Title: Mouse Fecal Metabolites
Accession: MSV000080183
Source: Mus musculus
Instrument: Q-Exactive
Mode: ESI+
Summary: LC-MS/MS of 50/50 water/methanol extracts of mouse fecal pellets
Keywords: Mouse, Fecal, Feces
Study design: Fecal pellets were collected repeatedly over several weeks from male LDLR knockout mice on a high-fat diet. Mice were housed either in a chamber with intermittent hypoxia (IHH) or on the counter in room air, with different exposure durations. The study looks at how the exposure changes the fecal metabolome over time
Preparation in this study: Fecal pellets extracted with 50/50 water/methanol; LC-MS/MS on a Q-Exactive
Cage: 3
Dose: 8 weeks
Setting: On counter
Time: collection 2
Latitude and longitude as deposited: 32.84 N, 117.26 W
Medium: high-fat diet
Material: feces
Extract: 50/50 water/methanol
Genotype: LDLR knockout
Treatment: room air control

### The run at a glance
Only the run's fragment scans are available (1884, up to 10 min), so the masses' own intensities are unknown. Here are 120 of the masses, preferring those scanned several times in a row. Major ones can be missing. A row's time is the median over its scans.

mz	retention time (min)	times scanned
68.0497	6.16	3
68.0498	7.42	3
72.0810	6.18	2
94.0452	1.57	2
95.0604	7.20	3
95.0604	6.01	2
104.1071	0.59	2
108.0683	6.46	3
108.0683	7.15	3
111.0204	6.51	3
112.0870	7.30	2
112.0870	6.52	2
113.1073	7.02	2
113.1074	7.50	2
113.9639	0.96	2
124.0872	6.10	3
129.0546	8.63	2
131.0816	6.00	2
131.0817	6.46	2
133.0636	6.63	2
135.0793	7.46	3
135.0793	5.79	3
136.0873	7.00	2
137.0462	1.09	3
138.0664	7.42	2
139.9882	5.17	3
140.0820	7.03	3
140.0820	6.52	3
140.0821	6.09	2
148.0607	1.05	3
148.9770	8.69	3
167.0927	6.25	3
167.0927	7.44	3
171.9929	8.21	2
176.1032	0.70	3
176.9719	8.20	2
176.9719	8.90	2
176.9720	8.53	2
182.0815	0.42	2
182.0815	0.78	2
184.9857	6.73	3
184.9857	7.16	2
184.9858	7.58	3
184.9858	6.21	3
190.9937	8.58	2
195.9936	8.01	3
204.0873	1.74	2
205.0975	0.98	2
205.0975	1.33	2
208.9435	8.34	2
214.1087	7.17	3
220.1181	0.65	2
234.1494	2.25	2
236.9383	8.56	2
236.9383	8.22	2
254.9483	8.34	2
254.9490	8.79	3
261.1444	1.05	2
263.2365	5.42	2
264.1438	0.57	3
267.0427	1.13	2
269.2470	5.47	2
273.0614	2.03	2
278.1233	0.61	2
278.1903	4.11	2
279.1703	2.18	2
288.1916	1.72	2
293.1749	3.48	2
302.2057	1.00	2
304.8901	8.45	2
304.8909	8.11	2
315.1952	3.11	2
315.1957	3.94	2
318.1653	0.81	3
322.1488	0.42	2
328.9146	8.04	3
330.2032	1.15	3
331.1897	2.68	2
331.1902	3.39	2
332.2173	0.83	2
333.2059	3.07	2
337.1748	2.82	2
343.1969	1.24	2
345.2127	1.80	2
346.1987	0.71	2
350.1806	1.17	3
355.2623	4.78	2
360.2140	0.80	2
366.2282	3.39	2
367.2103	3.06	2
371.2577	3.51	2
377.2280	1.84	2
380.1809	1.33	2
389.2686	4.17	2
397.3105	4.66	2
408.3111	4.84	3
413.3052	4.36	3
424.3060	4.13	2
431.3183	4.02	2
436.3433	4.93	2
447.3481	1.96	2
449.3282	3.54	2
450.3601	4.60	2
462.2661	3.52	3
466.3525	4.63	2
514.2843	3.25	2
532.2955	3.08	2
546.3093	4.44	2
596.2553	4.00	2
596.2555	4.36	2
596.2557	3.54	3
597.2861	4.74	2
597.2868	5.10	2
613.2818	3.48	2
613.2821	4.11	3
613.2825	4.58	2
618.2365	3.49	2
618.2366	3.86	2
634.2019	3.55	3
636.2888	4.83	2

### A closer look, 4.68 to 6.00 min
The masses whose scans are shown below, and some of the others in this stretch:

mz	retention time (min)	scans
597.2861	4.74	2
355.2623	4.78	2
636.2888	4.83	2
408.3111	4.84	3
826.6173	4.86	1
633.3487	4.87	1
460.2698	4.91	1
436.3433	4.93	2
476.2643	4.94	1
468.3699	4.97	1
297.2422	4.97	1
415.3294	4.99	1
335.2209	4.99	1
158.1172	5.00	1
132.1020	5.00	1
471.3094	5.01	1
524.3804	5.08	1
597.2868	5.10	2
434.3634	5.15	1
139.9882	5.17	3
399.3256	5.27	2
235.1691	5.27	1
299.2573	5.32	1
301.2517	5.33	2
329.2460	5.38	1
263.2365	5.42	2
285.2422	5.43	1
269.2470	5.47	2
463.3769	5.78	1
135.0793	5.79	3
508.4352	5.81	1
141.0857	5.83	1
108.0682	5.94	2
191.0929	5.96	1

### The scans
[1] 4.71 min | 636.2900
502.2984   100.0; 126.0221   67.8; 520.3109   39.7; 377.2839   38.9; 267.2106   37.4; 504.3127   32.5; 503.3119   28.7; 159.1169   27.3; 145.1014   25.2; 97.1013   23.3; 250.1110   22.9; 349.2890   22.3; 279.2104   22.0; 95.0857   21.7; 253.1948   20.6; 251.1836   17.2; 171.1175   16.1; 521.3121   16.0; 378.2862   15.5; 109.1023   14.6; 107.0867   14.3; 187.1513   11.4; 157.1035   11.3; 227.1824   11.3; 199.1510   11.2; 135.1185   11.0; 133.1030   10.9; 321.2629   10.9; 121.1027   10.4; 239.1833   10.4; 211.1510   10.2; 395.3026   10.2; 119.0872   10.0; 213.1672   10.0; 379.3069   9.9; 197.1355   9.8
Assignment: Low-mass fragments fit 171.1175 C13H15+, 159.1169 C12H15+, 145.1014 C11H13+, 97.1013 C7H13+, 95.0857 C7H11+.

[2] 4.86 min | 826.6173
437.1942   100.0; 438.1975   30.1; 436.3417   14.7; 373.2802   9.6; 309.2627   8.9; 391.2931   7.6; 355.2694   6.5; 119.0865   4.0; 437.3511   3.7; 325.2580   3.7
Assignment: Tentative composition C50H84NO8+. Another ion of the same compound would help confirm this. Confidence 0.72.
Assigned peaks: 437.1942 = C26H29O6+ | 436.3417 = C26H46NO4+

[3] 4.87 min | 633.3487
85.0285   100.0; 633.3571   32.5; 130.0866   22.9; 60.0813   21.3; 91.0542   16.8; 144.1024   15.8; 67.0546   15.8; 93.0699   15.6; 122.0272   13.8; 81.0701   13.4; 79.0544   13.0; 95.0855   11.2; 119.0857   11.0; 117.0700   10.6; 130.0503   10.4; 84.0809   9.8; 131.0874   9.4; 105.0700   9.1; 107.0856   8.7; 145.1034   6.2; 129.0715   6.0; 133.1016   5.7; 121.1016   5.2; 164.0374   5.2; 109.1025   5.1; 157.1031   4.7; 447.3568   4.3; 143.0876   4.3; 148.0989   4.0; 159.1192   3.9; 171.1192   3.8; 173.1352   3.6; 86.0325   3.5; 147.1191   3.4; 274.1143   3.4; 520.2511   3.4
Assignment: Low-mass fragments fit 144.1024 C7H14NO2+, 133.1016 C10H13+, 130.0866 C6H12NO2+, 130.0503 C5H8NO3+, 121.1016 C9H13+, 119.0857 C9H11+, 117.0700 C9H9+, 107.0856 C8H11+, 105.0700 C8H9+, 95.0855 C7H11+, 93.0699 C7H9+, 91.0542 C7H7+, 85.0285 C4H5O2+, 84.0809 C5H10N+, 81.0701 C6H9+, 79.0544 C6H7+, 67.0546 C5H7+, 60.0813 C3H10N+.

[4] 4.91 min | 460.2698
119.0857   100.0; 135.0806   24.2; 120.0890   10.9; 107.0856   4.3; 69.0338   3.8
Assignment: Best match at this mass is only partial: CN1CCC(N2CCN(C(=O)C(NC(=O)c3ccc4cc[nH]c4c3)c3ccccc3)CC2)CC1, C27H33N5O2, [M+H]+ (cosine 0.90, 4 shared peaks). Low-mass fragments fit 119.0857 C9H11+.

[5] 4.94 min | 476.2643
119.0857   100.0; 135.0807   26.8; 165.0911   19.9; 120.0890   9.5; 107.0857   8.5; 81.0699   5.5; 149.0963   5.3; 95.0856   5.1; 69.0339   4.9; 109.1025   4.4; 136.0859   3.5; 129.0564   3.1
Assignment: Low-mass fragments fit 119.0857 C9H11+, 107.0857 C8H11+, 95.0856 C7H11+, 81.0699 C6H9+.

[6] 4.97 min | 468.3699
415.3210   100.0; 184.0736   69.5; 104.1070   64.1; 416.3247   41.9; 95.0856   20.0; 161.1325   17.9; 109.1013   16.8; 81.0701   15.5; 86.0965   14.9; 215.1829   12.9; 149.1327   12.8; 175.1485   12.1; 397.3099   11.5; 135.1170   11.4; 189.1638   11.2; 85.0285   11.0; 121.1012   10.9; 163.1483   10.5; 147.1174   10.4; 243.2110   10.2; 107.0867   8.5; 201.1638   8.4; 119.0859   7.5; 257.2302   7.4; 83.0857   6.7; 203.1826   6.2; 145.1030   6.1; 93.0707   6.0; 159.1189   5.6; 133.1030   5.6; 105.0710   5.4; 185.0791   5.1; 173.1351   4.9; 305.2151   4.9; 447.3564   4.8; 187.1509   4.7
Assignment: Low-mass fragments fit 163.1483 C12H19+, 161.1325 C12H17+, 149.1327 C11H17+, 147.1174 C11H15+, 135.1170 C10H15+, 121.1012 C9H13+, 119.0859 C9H11+, 109.1013 C8H13+, 105.0710 C8H9+, 104.1070 C5H14NO+, 95.0856 C7H11+, 93.0707 C7H9+, 86.0965 C5H12N+, 85.0285 C4H5O2+, 83.0857 C6H11+, 81.0701 C6H9+.

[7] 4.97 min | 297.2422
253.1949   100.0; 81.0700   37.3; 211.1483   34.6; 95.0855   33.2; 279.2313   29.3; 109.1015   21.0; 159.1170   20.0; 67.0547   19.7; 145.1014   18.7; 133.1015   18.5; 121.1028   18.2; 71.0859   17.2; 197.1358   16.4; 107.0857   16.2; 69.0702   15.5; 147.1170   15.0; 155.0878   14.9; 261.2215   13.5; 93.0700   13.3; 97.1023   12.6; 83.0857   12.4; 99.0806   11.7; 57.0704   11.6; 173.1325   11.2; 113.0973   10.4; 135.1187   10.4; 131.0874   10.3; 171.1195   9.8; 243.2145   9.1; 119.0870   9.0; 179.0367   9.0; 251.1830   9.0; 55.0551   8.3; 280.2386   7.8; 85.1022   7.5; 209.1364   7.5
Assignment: The ion is C18H33O3+. A better scan would help confirm this. Confidence 0.91.
Assigned peaks: 279.2313 = C18H31O2+ loss of H2O | 261.2215 = C18H29O+ loss of 2 H2O | 159.1170 = C12H15+ | 147.1170 = C11H15+ | 145.1014 = C11H13+ | 133.1015 = C10H13+ | 109.1015 = C8H13+ | 107.0857 = C8H11+ | 99.0806 = C6H11O+ | 97.1023 = C7H13+ | 95.0855 = C7H11+ | 93.0700 = C7H9+ | 85.1022 = C6H13+ | 83.0857 = C6H11+ | 81.0700 = C6H9+ | 71.0859 = C5H11+ | 69.0702 = C5H9+ | 67.0547 = C5H7+ | 57.0704 = C4H9+ | 55.0551 = C4H7+

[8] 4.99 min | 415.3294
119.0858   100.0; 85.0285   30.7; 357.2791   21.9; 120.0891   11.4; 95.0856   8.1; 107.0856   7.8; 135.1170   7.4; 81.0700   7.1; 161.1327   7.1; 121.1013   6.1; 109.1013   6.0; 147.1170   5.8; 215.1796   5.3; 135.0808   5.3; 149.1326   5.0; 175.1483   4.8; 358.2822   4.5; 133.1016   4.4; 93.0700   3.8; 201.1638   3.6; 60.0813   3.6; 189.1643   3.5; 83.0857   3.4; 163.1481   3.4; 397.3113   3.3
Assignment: Tentative formulas, best first: C26H43N2O2+, score 0.14. Low-mass fragments fit 161.1327 C12H17+, 147.1170 C11H15+, 135.1170 C10H15+, 135.0808 C9H11O+, 121.1013 C9H13+, 119.0858 C9H11+, 109.1013 C8H13+, 107.0856 C8H11+, 95.0856 C7H11+, 85.0285 C4H5O2+, 81.0700 C6H9+.

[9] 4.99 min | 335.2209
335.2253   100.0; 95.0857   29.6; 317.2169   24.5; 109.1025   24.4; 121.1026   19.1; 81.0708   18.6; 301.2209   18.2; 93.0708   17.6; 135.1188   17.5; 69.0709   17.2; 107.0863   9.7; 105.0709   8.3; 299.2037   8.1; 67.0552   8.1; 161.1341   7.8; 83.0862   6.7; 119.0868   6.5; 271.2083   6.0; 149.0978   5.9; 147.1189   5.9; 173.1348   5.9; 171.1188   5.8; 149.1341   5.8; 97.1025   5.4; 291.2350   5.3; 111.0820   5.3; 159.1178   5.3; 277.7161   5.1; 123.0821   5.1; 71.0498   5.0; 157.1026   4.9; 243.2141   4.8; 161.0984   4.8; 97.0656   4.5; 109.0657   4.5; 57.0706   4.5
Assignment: Low-mass fragments fit 159.1178 C12H15+, 109.0657 C7H9O+, 107.0863 C8H11+, 105.0709 C8H9+, 97.0656 C6H9O+, 95.0857 C7H11+, 93.0708 C7H9+, 83.0862 C6H11+, 81.0708 C6H9+, 71.0498 C4H7O+, 69.0709 C5H9+, 67.0552 C5H7+, 57.0706 C4H9+.

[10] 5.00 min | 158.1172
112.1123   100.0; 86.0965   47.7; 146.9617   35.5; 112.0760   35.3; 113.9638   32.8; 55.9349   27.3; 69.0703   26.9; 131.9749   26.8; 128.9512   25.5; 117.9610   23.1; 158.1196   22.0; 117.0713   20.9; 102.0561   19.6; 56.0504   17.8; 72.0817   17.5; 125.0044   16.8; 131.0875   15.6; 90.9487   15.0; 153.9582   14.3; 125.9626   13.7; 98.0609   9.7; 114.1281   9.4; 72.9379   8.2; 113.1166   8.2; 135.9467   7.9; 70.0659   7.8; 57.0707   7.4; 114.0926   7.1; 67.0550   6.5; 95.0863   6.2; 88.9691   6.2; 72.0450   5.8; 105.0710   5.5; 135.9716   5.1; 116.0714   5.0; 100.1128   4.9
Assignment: Likely formula C8H15NO2 ([M+H]+, ion C8H16NO2+).

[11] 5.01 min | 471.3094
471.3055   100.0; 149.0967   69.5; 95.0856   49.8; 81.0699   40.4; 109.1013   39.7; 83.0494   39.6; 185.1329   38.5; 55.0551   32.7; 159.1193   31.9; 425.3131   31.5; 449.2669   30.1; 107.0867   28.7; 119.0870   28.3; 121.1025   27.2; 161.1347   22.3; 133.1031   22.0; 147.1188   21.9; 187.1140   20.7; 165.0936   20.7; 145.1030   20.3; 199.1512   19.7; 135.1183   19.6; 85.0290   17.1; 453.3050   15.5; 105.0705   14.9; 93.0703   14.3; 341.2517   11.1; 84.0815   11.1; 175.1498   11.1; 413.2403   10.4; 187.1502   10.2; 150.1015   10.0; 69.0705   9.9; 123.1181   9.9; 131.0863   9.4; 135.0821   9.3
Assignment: Low-mass fragments fit 149.0967 C10H13O+, 131.0863 C10H11+, 109.1013 C8H13+, 105.0705 C8H9+, 95.0856 C7H11+, 93.0703 C7H9+, 85.0290 C4H5O2+, 84.0815 C5H10N+, 81.0699 C6H9+, 69.0705 C5H9+, 55.0551 C4H7+.

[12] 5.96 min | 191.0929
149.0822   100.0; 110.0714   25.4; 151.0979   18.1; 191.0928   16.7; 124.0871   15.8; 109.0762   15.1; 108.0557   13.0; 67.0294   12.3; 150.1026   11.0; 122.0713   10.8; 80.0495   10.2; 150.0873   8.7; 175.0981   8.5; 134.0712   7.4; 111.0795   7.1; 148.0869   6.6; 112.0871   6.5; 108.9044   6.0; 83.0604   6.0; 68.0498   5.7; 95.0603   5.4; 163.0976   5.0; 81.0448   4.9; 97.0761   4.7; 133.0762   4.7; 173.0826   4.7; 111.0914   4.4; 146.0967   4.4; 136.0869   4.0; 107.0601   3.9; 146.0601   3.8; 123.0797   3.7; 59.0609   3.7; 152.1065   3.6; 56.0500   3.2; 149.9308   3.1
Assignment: Likely formula C9H10N4O ([M+H]+, ion C9H11N4O+). Confidence 0.90.
Assigned peaks: 191.0928 = C9H11N4O+ (precursor) | 173.0826 = C9H9N4+ loss of H2O | 163.0976 = C8H11N4+ loss of CO | 149.0822 = C7H9N4+ loss of C2H2O | 148.0869 = C8H10N3+ loss of HNCO | 134.0712 = C7H8N3+ loss of C2H3NO | 133.0762 = C8H9N2+ loss of CH2N2O | 124.0871 = C6H10N3+ loss of C3HNO | 122.0713 = C6H8N3+ loss of C3H3NO | 110.0714 = C5H8N3+ loss of C4H3NO | 109.0762 = C6H9N2+ loss of C3H2N2O | 108.0557 = C5H6N3+ loss of C4H5NO | 97.0761 = C5H9N2+ loss of C4H2N2O | 95.0603 = C5H7N2+ loss of C4H4N2O | 83.0604 = C4H7N2+ | 81.0448 = C4H5N2+ | 80.0495 = C5H6N+ | 68.0498 = C4H6N+ | 67.0294 = C3H3N2+

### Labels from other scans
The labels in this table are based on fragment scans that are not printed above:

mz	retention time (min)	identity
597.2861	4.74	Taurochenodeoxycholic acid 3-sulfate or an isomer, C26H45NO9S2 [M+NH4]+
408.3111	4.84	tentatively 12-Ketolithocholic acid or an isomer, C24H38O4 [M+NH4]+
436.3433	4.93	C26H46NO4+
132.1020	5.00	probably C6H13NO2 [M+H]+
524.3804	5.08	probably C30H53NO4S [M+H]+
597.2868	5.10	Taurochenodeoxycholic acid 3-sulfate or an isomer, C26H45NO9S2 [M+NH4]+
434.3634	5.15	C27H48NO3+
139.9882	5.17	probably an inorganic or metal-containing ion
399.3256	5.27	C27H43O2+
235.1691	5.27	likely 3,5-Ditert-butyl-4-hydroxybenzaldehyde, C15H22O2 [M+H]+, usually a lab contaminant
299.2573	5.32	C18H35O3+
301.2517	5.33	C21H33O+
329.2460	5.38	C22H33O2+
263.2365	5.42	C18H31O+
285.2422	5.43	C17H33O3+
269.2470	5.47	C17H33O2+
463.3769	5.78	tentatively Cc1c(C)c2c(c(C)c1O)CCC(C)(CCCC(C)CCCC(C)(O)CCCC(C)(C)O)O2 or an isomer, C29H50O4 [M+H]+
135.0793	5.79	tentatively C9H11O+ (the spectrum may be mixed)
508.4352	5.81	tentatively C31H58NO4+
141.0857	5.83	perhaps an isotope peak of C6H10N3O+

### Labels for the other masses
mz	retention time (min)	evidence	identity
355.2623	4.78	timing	probably [M+H-2H2O]+ of the molecule that gives 408.3111 (tentatively 12-Ketolithocholic acid or an isomer)
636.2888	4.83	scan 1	no label
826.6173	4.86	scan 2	tentatively C50H84NO8+
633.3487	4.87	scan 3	no label
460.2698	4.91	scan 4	no label
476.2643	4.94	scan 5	no label
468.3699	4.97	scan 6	no label
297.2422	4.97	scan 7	probably C18H33O3+
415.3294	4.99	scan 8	no label
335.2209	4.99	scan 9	no label
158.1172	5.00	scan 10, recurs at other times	probably C8H15NO2 [M+H]+ (perhaps background, or a peak's tail)
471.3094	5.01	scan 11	no label
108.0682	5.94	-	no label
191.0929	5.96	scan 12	probably C9H10N4O [M+H]+

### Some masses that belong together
- At 4.84 min, 2 masses probably come from one molecule, tentatively 12-Ketolithocholic acid or an isomer (C24H38O4): 408.3111 [M+NH4]+ and 355.2623 [M+H-2H2O]+.